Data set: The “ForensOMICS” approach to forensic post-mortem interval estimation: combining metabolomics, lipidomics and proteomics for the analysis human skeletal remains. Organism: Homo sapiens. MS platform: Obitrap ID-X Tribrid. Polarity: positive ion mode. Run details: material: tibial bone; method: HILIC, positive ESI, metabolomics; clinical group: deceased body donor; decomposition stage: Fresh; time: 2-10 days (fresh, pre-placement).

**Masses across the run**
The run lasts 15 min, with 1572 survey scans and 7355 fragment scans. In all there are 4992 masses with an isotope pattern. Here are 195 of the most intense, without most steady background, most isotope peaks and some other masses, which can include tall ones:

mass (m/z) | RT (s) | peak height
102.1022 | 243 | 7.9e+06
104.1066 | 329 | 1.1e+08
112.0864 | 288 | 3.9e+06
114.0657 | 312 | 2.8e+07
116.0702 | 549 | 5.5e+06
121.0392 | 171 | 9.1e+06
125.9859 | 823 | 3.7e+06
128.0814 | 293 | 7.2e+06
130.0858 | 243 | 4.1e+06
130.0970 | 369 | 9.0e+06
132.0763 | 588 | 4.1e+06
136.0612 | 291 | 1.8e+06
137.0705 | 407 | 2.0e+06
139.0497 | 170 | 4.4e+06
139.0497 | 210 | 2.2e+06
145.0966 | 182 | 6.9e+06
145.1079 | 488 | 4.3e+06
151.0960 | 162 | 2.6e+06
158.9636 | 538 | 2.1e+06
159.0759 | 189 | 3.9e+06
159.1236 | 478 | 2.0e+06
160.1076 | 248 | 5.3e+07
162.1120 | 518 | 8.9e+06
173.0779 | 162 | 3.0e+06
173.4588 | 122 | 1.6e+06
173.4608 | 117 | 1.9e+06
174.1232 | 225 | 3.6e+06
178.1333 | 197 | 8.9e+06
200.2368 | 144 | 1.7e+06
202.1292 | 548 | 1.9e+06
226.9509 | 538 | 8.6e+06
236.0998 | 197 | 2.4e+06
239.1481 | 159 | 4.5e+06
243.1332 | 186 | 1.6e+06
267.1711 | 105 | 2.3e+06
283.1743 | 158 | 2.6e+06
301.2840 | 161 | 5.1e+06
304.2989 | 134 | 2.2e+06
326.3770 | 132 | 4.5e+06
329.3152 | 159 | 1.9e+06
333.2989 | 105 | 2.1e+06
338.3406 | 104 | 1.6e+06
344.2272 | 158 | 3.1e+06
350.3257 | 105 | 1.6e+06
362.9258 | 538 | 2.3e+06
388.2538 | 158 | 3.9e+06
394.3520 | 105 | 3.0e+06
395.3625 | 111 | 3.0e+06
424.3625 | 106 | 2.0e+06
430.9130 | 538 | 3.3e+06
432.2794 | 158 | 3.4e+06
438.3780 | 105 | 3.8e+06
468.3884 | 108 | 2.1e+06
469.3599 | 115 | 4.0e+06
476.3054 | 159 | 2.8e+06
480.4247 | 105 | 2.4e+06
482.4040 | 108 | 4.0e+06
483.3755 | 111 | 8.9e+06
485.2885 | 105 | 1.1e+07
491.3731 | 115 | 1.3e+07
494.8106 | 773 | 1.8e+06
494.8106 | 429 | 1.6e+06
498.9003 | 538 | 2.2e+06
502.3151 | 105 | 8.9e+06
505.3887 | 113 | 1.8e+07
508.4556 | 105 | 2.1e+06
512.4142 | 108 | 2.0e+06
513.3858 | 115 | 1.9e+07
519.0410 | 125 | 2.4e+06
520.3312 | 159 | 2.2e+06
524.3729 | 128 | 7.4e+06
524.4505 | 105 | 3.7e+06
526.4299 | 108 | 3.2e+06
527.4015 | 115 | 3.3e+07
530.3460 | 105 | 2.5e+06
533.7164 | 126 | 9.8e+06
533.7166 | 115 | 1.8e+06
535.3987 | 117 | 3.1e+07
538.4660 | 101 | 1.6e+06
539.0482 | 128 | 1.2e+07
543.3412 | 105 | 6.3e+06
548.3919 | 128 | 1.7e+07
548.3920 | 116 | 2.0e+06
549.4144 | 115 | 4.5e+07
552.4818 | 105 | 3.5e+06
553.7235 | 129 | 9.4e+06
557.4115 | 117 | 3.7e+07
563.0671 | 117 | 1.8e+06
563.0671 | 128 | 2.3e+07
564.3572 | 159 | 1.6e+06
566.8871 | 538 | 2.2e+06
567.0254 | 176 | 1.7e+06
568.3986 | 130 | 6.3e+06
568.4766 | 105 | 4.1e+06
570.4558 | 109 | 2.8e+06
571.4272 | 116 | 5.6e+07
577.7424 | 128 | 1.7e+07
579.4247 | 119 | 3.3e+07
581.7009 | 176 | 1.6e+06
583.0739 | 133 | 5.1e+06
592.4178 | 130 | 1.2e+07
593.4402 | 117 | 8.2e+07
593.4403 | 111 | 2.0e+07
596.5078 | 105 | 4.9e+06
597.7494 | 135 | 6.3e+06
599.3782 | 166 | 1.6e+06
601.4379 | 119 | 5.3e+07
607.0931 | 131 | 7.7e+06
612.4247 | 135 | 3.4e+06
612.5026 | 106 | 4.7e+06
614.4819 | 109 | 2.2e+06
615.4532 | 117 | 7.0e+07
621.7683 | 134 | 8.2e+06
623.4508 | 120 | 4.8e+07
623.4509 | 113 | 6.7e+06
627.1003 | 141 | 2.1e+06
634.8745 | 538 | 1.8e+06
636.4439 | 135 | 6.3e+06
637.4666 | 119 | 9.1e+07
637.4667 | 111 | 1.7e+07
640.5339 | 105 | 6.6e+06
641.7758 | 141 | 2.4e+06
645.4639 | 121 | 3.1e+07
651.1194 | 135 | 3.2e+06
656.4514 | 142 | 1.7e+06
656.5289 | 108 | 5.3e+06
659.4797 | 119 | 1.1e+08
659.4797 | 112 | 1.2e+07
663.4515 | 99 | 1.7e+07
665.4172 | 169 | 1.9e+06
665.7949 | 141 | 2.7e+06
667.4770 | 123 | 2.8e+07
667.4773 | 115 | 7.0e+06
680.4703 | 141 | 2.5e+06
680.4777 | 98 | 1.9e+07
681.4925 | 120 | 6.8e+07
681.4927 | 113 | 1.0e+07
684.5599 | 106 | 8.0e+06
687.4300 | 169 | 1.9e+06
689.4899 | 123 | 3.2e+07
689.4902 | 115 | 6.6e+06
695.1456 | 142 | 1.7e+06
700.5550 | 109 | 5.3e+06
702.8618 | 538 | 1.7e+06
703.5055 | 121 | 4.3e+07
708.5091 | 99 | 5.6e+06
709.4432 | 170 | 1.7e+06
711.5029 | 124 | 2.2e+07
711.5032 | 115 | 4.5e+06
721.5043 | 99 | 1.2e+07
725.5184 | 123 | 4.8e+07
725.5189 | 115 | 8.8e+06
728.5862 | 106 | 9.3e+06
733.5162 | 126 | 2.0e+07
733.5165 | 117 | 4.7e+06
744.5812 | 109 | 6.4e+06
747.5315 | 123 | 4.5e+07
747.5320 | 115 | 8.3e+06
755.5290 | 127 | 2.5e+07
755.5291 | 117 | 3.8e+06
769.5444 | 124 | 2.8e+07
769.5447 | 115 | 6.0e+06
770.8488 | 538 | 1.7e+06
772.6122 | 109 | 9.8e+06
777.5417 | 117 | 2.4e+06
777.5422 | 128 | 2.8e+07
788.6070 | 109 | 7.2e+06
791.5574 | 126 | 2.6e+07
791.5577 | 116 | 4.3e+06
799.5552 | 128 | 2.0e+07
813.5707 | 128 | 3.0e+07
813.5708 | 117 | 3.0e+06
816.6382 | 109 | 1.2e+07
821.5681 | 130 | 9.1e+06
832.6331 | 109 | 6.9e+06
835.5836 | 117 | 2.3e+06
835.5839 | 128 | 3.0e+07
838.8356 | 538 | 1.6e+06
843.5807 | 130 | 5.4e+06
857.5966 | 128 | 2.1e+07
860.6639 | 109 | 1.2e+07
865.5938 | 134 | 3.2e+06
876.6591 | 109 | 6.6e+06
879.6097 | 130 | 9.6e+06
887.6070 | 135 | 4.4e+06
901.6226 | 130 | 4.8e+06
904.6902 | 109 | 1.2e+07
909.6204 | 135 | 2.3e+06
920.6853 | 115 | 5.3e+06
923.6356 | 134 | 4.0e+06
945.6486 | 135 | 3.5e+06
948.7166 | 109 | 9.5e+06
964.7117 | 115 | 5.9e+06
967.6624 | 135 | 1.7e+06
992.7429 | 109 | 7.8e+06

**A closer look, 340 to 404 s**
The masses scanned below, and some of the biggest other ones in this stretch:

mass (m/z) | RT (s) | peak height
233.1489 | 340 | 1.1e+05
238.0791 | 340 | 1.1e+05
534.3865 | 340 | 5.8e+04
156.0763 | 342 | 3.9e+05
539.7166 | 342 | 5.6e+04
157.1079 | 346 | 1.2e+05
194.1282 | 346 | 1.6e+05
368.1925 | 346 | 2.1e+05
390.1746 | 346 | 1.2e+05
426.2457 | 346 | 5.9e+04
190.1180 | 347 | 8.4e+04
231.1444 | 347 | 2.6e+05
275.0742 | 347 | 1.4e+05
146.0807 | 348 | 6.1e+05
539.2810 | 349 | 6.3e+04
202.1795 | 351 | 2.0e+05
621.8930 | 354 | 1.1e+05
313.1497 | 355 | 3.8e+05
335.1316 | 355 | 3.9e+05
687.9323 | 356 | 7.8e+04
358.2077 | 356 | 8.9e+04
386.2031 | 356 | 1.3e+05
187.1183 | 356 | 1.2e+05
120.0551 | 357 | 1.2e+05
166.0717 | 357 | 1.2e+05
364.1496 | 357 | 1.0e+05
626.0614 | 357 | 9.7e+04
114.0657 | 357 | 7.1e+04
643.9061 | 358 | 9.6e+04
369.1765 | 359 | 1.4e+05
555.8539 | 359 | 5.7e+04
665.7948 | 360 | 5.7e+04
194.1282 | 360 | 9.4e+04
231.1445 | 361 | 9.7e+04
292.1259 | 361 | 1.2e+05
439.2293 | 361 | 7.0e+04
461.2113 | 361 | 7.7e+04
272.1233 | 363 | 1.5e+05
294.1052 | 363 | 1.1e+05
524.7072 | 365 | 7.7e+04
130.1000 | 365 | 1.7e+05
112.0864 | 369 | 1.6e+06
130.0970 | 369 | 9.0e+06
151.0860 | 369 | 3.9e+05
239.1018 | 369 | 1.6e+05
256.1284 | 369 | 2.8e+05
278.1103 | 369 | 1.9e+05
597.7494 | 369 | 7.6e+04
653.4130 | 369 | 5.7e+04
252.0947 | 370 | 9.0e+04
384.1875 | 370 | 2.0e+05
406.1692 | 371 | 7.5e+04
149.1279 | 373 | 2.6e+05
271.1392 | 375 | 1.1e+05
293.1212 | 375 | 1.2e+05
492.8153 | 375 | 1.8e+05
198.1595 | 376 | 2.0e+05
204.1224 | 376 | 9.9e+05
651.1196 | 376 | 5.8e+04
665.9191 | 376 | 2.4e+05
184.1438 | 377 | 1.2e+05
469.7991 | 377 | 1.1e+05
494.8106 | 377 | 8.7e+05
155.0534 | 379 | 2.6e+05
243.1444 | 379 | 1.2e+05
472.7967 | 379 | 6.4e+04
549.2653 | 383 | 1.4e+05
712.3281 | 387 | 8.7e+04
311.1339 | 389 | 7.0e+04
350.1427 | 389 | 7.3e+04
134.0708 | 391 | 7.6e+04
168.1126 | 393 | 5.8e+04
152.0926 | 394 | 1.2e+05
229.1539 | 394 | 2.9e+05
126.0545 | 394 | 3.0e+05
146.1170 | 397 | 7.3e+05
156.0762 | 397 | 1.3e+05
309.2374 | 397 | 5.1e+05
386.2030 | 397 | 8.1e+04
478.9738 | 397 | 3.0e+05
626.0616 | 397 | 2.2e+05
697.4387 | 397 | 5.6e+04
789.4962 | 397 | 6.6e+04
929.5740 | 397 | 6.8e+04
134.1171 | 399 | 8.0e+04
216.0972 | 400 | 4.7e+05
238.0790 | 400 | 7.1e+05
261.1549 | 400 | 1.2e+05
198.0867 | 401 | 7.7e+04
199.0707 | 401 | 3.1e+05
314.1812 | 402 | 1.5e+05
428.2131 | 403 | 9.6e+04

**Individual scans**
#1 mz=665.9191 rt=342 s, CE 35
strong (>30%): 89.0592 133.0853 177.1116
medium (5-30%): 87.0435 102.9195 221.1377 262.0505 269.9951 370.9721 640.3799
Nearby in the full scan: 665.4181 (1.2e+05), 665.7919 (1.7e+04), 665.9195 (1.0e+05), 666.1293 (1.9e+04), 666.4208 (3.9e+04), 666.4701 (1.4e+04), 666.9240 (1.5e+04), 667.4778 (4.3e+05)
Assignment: Formula: undetermined. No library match. The spectrum may be mixed.

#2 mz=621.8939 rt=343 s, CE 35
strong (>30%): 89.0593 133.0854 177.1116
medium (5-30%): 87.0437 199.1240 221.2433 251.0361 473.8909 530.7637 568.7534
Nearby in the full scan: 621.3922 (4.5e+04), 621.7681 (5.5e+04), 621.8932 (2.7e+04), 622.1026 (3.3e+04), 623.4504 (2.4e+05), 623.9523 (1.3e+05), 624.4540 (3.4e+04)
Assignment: Formula: undetermined. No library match. The spectrum may be mixed.

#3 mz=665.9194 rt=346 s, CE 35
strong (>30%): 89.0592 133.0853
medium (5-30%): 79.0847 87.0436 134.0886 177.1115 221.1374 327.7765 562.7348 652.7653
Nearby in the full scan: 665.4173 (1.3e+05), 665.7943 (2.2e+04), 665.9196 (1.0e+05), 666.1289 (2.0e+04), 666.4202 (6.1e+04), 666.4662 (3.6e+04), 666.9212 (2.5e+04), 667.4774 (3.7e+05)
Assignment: Formula: undetermined. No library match. The spectrum may be mixed.

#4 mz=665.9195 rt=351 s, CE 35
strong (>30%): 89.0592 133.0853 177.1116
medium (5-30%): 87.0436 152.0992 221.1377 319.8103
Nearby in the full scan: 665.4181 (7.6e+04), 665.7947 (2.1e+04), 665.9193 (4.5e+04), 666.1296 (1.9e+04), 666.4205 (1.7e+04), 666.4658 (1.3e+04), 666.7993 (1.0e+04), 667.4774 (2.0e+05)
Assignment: Formula: undetermined. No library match. The spectrum may be mixed.

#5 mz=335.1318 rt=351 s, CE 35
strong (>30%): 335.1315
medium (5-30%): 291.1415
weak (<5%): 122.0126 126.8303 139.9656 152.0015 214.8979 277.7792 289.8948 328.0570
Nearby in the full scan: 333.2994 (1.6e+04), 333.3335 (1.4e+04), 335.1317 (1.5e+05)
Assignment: Ion formula C13H20N4NaO5+; adduct and structure open. Another ion of the same compound would help confirm this.

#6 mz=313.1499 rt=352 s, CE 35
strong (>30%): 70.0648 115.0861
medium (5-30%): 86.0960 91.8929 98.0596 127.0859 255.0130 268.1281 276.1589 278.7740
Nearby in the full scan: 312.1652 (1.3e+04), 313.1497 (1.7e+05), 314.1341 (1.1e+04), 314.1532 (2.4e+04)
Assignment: Ion C13H21N4O5+, likely [M+H]+ of C13H20N4O5; structure open.
Annotated peaks:
- 70.0648 = C4H8N+
- 86.0960 = C5H12N+
- 98.0596 = C5H8NO+
- 115.0861 = C5H11N2O+
- 127.0859 = C6H11N2O+
- 268.1281 = C12H18N3O4+

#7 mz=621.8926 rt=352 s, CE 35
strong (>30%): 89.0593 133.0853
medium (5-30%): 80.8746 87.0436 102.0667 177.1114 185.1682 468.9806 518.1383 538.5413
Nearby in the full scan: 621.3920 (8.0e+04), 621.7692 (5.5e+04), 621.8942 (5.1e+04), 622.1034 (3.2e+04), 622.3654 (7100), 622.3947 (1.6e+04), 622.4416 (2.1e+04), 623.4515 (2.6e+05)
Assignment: Formula: undetermined. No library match. The spectrum may be mixed.

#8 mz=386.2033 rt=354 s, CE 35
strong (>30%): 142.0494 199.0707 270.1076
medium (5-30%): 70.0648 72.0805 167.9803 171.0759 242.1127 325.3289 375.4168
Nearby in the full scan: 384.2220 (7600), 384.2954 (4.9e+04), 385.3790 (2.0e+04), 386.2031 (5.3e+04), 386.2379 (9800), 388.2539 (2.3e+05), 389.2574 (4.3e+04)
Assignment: Formula: undetermined. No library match.

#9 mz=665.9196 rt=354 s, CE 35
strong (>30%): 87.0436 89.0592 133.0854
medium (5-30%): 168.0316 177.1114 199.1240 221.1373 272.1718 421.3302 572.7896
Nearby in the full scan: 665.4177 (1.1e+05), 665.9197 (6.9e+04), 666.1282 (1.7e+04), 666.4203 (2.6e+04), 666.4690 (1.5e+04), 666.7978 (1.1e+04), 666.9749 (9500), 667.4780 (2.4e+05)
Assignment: Formula: undetermined. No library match. The spectrum may be mixed.

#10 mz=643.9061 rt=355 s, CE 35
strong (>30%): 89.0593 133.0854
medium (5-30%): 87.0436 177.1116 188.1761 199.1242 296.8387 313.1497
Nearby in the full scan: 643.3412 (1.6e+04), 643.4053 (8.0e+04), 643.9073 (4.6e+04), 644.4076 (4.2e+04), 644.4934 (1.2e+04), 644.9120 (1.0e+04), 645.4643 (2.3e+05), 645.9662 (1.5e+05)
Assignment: Formula: undetermined. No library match. The spectrum may be mixed.

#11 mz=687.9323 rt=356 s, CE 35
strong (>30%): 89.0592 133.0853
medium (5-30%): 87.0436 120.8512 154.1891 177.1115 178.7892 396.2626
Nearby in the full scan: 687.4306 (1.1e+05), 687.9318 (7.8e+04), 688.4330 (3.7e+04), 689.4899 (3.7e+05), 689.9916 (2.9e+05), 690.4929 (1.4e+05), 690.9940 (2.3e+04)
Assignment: Formula: undetermined. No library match. The spectrum may be mixed.

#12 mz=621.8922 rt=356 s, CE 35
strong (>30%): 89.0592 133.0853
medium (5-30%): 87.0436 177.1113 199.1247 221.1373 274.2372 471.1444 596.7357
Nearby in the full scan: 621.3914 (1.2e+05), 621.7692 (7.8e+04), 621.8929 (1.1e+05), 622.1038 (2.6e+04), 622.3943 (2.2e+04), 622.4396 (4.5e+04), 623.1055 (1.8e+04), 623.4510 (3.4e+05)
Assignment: Formula: undetermined. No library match. The spectrum may be mixed.

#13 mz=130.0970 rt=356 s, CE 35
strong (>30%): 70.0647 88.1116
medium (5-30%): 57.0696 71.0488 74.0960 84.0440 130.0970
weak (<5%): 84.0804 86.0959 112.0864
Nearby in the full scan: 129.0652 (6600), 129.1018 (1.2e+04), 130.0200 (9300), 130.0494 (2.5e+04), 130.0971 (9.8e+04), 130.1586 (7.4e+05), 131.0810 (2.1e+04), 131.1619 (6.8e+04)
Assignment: Ion C5H12N3O+, likely [M+H]+ of C5H11N3O; structure open. The spectrum may be mixed.
Annotated peaks:
- 57.0696 = C4H9+
- 70.0647 = C4H8N+
- 71.0488 = C4H7O+
- 74.0960 = C4H12N+
- 84.0440 = C4H6NO+
- 130.0970 = C5H12N3O+ (precursor)
Structure candidates for C5H11N3O [M+H]+, most likely first:
- 4-guanidinobutanal, N=C(N)NCCCC=O, p=0.18
- 2-hydroxypyrrolidine-1-carboximidamide, N=C(N)N1CCCC1O, p=0.13
- something else, p=0.69

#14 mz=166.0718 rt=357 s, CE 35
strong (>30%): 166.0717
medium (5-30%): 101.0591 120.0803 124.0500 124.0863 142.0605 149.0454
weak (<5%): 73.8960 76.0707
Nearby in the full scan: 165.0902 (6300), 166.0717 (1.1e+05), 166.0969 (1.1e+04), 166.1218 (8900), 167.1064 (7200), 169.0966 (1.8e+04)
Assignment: Ion C6H8N5O+, likely [M+H]+ of C6H7N5O; structure open.

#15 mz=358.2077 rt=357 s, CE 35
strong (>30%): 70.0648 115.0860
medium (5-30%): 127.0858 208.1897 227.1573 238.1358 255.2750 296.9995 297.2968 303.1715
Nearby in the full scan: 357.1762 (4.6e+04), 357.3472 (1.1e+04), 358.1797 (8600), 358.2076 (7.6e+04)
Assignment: Best ion formula, uncertain: C15H28N5O5+.
Annotated peaks:
- 70.0648 = C4H8N+
- 115.0860 = C5H11N2O+
- 127.0858 = C6H11N2O+

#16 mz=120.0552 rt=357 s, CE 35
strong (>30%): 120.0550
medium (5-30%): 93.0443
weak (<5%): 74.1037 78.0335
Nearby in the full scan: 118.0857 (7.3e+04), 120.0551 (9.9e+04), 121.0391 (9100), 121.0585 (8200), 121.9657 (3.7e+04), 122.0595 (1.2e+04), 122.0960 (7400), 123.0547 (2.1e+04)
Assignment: Ion C6H6N3+, likely [M+H]+ of C6H5N3; structure open.
Annotated peaks:
- 78.0335 = C5H4N+
- 93.0443 = C5H5N2+
- 120.0550 = C6H6N3+ (precursor)
Structure candidates for C6H5N3 [M+H]+, most likely first:
- 1H-imidazo[4,5-b]pyridine, c1cnc2nc[nH]c2c1, p=0.35
- 3aH-imidazo[4,5-b]pyridine, C1=CC2=NC=NC2N=C1, p=0.05
- imidazo[1,2-a]pyrazine, c1cn2ccnc2cn1, p=0.05
- something else, p=0.55

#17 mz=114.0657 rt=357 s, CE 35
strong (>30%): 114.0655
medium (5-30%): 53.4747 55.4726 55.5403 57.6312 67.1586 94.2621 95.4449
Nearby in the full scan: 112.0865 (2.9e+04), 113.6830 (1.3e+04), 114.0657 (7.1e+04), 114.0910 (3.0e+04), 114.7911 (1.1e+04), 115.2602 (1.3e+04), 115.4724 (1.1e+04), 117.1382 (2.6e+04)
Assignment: Ion formula C4H8N3O+; adduct and structure open. A better scan would help confirm this.

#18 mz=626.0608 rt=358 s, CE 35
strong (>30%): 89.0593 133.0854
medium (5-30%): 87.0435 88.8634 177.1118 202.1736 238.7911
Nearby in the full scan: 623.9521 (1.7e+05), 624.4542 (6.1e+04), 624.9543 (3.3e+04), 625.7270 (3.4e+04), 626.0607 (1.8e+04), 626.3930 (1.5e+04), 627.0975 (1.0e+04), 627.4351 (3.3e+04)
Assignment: Ranked ion formulas (unconfirmed): C24H20NO19+ 0.35. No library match. The spectrum may be mixed.

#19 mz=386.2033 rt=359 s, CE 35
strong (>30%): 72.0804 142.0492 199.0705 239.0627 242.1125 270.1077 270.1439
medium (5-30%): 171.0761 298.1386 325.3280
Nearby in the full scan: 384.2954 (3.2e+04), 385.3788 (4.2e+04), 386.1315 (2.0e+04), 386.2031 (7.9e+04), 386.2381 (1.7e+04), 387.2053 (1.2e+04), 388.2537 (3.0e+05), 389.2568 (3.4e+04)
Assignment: Formula: undetermined. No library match.

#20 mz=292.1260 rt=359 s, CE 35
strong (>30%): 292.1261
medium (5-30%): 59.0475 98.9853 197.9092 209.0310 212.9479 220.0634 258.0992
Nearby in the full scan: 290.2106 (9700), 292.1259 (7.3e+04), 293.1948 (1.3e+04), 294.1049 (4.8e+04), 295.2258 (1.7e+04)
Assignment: Ion formula C12H19N3NaO4+; adduct and structure open. Another ion of the same compound would help confirm this.

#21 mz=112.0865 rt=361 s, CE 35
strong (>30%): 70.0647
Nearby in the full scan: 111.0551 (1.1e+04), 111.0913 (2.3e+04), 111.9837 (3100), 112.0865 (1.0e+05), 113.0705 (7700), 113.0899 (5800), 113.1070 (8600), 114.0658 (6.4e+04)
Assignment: Comes out with scan 13, and together they fit one molecule, C5H11N3O, as [M+H]+ there and [M+H-H2O]+ here. That would make the ion C5H10N3+.
Annotated peaks:
- 70.0647 = C4H8N+

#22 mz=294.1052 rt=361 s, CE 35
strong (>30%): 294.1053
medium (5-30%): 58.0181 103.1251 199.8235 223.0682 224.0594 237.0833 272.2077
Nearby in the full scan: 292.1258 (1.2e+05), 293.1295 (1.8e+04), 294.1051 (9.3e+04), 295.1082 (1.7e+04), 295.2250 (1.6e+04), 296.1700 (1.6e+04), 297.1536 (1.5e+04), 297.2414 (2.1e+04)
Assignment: Best ion formula, uncertain: C11H17N3NaO5+. A better scan would help confirm this.

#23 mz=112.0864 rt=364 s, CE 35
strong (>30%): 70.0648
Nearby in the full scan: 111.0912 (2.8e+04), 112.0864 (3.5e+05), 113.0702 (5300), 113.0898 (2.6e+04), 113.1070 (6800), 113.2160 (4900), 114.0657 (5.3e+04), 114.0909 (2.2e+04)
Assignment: Comes out with scan 13, and together they fit one molecule, C5H11N3O, as [M+H]+ there and [M+H-H2O]+ here. So this ion is probably C5H10N3+.
Annotated peaks:
- 70.0648 = C4H8N+
Structure candidates for C5H9N3 [M+H]+, most likely first:
- 2,5-dihydropyrrole-1-carboximidamide, N=C(N)N1CC=CC1, p=0.30
- pyrrolidin-2-ylcyanamide, N#CNC1CCCN1, p=0.17
- something else, p=0.53

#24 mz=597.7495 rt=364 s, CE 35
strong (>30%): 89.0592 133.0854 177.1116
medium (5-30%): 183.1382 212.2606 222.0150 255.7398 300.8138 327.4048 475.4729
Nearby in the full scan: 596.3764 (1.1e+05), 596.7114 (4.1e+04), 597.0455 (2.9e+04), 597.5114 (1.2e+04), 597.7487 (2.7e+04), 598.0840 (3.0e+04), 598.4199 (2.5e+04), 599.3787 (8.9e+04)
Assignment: Formula: undetermined. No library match. The spectrum may be mixed.

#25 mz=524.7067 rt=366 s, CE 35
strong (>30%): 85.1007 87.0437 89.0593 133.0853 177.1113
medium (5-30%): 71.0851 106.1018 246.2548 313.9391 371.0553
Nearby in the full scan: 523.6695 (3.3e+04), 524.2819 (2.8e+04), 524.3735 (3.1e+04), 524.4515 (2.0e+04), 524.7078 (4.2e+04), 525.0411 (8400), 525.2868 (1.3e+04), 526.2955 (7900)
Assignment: Formula: undetermined. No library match. The spectrum may be mixed.

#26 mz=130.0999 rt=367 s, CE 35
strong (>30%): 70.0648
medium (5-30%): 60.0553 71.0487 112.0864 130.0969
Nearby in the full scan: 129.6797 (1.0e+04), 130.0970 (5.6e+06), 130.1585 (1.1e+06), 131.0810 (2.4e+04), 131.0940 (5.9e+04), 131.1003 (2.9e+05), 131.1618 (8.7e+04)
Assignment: Ion C5H12N3O+, likely [M+H]+ of C5H11N3O; structure open.
Annotated peaks:
- 70.0648 = C4H8N+
- 71.0487 = C4H7O+
- 112.0864 = C5H10N3+
- 130.0969 = C5H12N3O+ (precursor)

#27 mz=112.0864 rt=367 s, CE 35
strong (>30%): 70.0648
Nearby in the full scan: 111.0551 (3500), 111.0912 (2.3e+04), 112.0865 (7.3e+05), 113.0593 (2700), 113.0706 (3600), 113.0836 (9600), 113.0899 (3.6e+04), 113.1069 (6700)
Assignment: Comes out with scan 13, and together they fit one molecule, C5H11N3O, as [M+H]+ there and [M+H-H2O]+ here. So this ion is probably C5H10N3+.
Annotated peaks:
- 70.0648 = C4H8N+
Structure candidates for C5H9N3 [M+H]+, most likely first:
- 2,5-dihydropyrrole-1-carboximidamide, N=C(N)N1CC=CC1, p=0.30
- pyrrolidin-2-ylcyanamide, N#CNC1CCCN1, p=0.17
- something else, p=0.53

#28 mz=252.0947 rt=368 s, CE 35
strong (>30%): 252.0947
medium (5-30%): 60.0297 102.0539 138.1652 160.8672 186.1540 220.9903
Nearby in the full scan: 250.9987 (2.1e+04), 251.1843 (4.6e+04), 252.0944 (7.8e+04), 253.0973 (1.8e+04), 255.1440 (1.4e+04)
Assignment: Ion formula C9H15N3NaO4+; adduct and structure open. Another ion of the same compound would help confirm this.

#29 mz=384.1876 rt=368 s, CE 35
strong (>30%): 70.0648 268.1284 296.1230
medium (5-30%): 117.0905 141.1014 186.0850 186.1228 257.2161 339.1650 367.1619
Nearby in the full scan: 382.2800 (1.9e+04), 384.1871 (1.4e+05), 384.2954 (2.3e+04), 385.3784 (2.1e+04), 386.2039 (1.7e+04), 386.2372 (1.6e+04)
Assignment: Ion C16H26N5O6+, likely [M+H]+ of C16H25N5O6; structure open. A better scan would help confirm this.
Annotated peaks:
- 70.0648 = C4H8N+
- 117.0905 = C6H13O2+
- 141.1014 = C7H13N2O+
- 186.1228 = C8H16N3O2+
- 268.1284 = C12H18N3O4+
- 296.1230 = C13H18N3O5+
- 339.1650 = C15H23N4O5+
Structure candidates for C16H25N5O6 [M+H]+, most likely first:
- CC(NC(=O)C1CCCN1C(=O)CNC(=O)C1CC(O)CN1C=O)C(N)=O (in silico), p=0.14
- something else, p=0.86

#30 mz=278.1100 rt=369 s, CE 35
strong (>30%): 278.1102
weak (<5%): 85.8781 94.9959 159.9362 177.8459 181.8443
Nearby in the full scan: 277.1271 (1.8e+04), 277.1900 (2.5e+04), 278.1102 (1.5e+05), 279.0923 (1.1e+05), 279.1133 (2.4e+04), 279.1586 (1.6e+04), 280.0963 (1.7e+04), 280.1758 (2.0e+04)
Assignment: Ion formula C11H17N3NaO4+; adduct and structure open. Another ion of the same compound would help confirm this.

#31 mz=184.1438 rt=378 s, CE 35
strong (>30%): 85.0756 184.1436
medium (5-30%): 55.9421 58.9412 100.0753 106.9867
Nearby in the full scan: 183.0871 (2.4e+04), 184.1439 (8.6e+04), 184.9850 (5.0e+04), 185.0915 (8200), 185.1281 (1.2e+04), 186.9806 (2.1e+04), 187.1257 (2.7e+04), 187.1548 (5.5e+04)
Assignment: Ion C9H18N3O+, likely [M+H]+ of C9H17N3O; structure open.
Annotated peaks:
- 85.0756 = C4H9N2+
- 100.0753 = C5H10NO+
- 184.1436 = C9H18N3O+ (precursor)

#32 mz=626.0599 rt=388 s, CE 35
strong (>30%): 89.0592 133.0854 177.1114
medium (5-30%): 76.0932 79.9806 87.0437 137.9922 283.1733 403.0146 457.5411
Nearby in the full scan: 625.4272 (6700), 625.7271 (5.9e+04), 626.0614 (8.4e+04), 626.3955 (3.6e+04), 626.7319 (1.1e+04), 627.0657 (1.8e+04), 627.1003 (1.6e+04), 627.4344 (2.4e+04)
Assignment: Ranked ion formulas (unconfirmed): C16H26N3O19P2+ 0.34. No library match. The spectrum may be mixed.

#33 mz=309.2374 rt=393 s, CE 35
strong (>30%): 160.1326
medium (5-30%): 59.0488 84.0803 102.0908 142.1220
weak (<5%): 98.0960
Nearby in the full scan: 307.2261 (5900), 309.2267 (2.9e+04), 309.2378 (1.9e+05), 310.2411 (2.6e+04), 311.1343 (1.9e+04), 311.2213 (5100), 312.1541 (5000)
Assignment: Ion C14H33N2O5+, likely [M+H]+ of C14H32N2O5; structure open. Class: Organonitrogen compounds.
Annotated peaks:
- 59.0488 = C3H7O+
- 84.0803 = C5H10N+
- 102.0908 = C5H12NO+
- 142.1220 = C8H16NO+
- 160.1326 = C8H18NO2+
Structure candidates for C14H32N2O5 [M+H]+, most likely first:
- CC(O)CN(CC[N+]([O-])(CC(C)O)CC(C)O)CC(C)O (in silico), p=0.12
- CC(O)CN(CCN(CC(C)O)CC(O)CO)CC(C)O (in silico), p=0.06
- something else, p=0.82

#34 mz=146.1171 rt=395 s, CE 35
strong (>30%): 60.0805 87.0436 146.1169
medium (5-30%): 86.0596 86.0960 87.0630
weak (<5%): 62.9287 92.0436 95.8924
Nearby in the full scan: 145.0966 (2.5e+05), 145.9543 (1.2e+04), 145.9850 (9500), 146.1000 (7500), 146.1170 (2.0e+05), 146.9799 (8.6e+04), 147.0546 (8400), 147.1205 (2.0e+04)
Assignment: Ion formula C7H16NO2+; adduct and structure open.
Annotated peaks:
- 60.0805 = C3H10N+
- 86.0596 = C4H8NO+
- 86.0960 = C5H12N+
- 87.0436 = C4H7O2+
- 146.1169 = C7H16NO2+ (precursor)

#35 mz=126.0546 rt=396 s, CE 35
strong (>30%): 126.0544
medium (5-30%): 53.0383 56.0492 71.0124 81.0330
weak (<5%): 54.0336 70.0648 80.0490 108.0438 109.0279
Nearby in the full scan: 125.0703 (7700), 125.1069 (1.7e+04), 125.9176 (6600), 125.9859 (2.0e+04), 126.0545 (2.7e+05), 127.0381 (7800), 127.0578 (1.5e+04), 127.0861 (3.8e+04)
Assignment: Ion C6H8NO2+, likely [M+H]+ of C6H7NO2; structure open.
Annotated peaks:
- 53.0383 = C4H5+
- 54.0336 = C3H4N+
- 56.0492 = C3H6N+
- 70.0648 = C4H8N+
- 71.0124 = C3H3O2+
- 80.0490 = C5H6N+
- 81.0330 = C5H5O+
- 108.0438 = C6H6NO+
- 109.0279 = C6H5O2+
- 126.0544 = C6H8NO2+ (precursor)
Structure candidates for C6H7NO2 [M+H]+, most likely first:
- 2-methyl-4H-1,4-oxazepin-5-one, CC1=CNC(=O)C=CO1, p=0.06
- Cc1occc(=O)c1N (in silico), p=0.04
- Cc1c(N)occc1=O (in silico), p=0.03
- something else, p=0.87

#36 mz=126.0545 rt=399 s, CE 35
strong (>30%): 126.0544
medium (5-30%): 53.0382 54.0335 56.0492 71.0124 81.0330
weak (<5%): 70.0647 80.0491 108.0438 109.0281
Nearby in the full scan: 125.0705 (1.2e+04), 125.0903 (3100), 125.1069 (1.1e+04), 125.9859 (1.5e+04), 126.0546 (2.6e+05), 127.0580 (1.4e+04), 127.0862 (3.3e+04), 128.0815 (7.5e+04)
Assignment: Ion formula C6H8NO2+; adduct and structure open. May be an in-source fragment.
Annotated peaks:
- 53.0382 = C4H5+
- 54.0335 = C3H4N+
- 56.0492 = C3H6N+
- 70.0647 = C4H8N+
- 71.0124 = C3H3O2+
- 80.0491 = C5H6N+
- 81.0330 = C5H5O+
- 108.0438 = C6H6NO+
- 109.0281 = C6H5O2+
- 126.0544 = C6H8NO2+ (precursor)

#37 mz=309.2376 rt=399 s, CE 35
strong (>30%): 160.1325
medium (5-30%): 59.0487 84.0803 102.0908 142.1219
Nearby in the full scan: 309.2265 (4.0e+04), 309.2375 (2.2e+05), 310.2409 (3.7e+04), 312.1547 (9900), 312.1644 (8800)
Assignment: Ion C14H33N2O5+, likely [M+H]+ of C14H32N2O5; structure open. Class: Organonitrogen compounds.
Annotated peaks:
- 59.0487 = C3H7O+
- 84.0803 = C5H10N+
- 102.0908 = C5H12NO+
- 142.1219 = C8H16NO+
- 160.1325 = C8H18NO2+
Structure candidates for C14H32N2O5 [M+H]+, most likely first:
- CC(O)CN(CC[N+]([O-])(CC(C)O)CC(C)O)CC(C)O (in silico), p=0.12
- CC(O)CN(CCN(CC(C)O)CC(O)CO)CC(C)O (in silico), p=0.06
- something else, p=0.82

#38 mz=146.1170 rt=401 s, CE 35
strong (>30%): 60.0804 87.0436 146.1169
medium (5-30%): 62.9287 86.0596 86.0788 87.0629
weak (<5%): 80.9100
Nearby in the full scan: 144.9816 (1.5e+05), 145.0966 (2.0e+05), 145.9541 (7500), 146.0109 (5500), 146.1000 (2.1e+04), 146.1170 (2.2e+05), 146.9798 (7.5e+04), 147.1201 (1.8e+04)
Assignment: Ion formula C7H16NO2+; adduct and structure open.
Annotated peaks:
- 60.0804 = C3H10N+
- 86.0596 = C4H8NO+
- 87.0436 = C4H7O2+
- 146.1169 = C7H16NO2+ (precursor)

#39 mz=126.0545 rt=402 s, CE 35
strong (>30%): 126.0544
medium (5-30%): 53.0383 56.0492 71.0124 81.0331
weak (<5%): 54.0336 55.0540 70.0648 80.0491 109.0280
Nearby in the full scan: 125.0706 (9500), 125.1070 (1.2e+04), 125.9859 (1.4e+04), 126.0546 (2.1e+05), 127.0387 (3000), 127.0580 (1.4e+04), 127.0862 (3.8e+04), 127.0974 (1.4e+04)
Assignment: Ion formula C6H8NO2+; adduct and structure open. May be an in-source fragment.
Annotated peaks:
- 53.0383 = C4H5+
- 54.0336 = C3H4N+
- 55.0540 = C4H7+
- 56.0492 = C3H6N+
- 70.0648 = C4H8N+
- 71.0124 = C3H3O2+
- 80.0491 = C5H6N+
- 81.0331 = C5H5O+
- 109.0280 = C6H5O2+
- 126.0544 = C6H8NO2+ (precursor)

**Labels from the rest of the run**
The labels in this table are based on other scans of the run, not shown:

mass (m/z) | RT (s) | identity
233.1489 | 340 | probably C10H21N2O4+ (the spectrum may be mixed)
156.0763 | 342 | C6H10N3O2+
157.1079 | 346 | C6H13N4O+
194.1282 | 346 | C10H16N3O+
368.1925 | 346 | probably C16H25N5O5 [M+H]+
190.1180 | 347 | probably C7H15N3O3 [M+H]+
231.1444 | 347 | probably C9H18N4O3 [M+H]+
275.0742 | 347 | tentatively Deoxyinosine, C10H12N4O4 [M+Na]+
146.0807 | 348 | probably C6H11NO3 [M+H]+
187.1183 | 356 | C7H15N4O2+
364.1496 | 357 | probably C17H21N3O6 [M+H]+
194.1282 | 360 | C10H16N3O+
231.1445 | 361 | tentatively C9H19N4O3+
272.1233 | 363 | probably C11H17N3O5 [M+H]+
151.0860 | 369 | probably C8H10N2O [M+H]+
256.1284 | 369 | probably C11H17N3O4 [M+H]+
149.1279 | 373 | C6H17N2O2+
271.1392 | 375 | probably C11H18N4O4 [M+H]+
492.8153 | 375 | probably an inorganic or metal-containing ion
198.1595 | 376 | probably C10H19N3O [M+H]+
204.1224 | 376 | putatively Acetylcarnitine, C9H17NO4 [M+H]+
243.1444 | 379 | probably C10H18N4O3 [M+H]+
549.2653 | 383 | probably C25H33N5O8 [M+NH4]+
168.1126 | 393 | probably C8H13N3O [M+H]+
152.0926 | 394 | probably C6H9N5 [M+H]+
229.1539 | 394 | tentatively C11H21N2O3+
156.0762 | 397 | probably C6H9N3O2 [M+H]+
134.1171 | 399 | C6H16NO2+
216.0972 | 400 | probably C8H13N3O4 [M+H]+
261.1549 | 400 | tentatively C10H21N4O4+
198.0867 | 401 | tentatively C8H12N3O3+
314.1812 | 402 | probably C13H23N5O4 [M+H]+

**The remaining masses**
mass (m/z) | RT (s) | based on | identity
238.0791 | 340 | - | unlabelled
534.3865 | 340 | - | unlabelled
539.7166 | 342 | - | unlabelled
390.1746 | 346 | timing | probably [M+Na]+ of the molecule that gives 368.1925 (C16H25N5O5)
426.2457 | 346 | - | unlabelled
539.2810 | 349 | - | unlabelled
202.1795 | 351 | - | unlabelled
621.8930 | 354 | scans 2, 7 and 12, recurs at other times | unlabelled (perhaps background, or a peak's tail)
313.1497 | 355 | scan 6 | probably C13H20N4O5 [M+H]+
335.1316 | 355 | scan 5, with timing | probably [M+Na]+ of the molecule that gives 313.1497 (C13H20N4O5)
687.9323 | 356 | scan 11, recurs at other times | unlabelled (perhaps background, or a peak's tail)
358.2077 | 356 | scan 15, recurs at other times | tentatively C15H28N5O5+ (perhaps background, or a peak's tail)
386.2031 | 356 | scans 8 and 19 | unlabelled
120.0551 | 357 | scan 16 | probably C6H5N3 [M+H]+
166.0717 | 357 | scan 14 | probably C6H7N5O [M+H]+
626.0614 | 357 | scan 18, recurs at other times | unlabelled (perhaps background, or a peak's tail)
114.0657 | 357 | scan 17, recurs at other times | probably C4H8N3O+ (perhaps background, or a peak's tail)
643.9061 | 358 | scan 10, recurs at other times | unlabelled (perhaps background, or a peak's tail)
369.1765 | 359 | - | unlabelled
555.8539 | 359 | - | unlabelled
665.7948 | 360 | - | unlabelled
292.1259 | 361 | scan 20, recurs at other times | probably C12H19N3NaO4+ (perhaps background, or a peak's tail)
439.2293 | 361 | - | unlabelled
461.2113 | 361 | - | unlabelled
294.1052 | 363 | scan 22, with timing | probably [M+Na]+ of the molecule that gives 272.1233 (C11H17N3O5)
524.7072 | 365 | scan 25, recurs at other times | unlabelled (perhaps background, or a peak's tail)
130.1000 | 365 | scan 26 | probably C5H11N3O [M+H]+
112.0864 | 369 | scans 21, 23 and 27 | probably C5H9N3 [M+H]+
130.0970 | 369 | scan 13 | probably C5H11N3O [M+H]+ (the spectrum may be mixed)
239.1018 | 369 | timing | probably [M+H-NH3]+ of the molecule that gives 256.1284 (C11H17N3O4)
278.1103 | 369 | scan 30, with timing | probably [M+Na]+ of the molecule that gives 256.1284 (C11H17N3O4)
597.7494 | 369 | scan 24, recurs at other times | unlabelled (perhaps background, or a peak's tail)
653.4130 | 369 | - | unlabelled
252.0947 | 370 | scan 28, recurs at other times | probably C9H15N3NaO4+ (perhaps background, or a peak's tail)
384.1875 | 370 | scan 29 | probably C16H25N5O6 [M+H]+
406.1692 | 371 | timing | probably [M+Na]+ of the molecule that gives 384.1875 (C16H25N5O6)
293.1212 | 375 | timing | probably [M+Na]+ of the molecule that gives 271.1392 (C11H18N4O4)
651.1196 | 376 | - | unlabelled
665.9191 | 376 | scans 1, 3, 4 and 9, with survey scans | probably an isotope peak of 665.4174
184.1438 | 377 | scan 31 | probably C9H17N3O [M+H]+
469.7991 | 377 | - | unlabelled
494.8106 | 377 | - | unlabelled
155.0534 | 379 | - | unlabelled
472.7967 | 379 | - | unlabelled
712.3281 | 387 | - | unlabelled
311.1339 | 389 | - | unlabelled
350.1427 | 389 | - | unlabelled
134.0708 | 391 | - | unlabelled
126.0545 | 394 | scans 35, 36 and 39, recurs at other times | probably C6H7NO2 [M+H]+ (perhaps background, or a peak's tail)
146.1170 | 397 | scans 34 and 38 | C7H16NO2+
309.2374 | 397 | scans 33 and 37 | probably C14H32N2O5 [M+H]+
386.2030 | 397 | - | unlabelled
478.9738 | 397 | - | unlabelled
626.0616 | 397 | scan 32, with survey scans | probably an isotope peak of 625.7270
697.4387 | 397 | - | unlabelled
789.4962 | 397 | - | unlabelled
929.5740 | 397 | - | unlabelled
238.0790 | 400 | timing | probably [M+Na]+ of the molecule that gives 216.0972 (C8H13N3O4)
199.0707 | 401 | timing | probably [M+H-NH3]+ of the molecule that gives 216.0972 (C8H13N3O4)
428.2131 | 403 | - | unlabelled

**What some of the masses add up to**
- At 346 s, 2 masses probably come from one molecule, C16H25N5O5: 368.1925 [M+H]+ and 390.1746 [M+Na]+.
- At 355 s, 2 masses probably come from one molecule, C13H20N4O5: 313.1497 [M+H]+ and 335.1316 [M+Na]+.
- At 363 s, 2 masses probably come from one molecule, C11H17N3O5: 272.1233 [M+H]+ and 294.1052 [M+Na]+.
- At 369 s, 3 masses probably come from one molecule, C11H17N3O4: 256.1284 [M+H]+, 278.1103 [M+Na]+ and 239.1018 [M+H-NH3]+.
- At 370 s, 2 masses probably come from one molecule, C16H25N5O6: 384.1875 [M+H]+ and 406.1692 [M+Na]+.
- At 375 s, 2 masses probably come from one molecule, C11H18N4O4: 271.1392 [M+H]+ and 293.1212 [M+Na]+.
- At 400 s, 3 masses probably come from one molecule, C8H13N3O4: 216.0972 [M+H]+, 238.0790 [M+Na]+ and 199.0707 [M+H-NH3]+.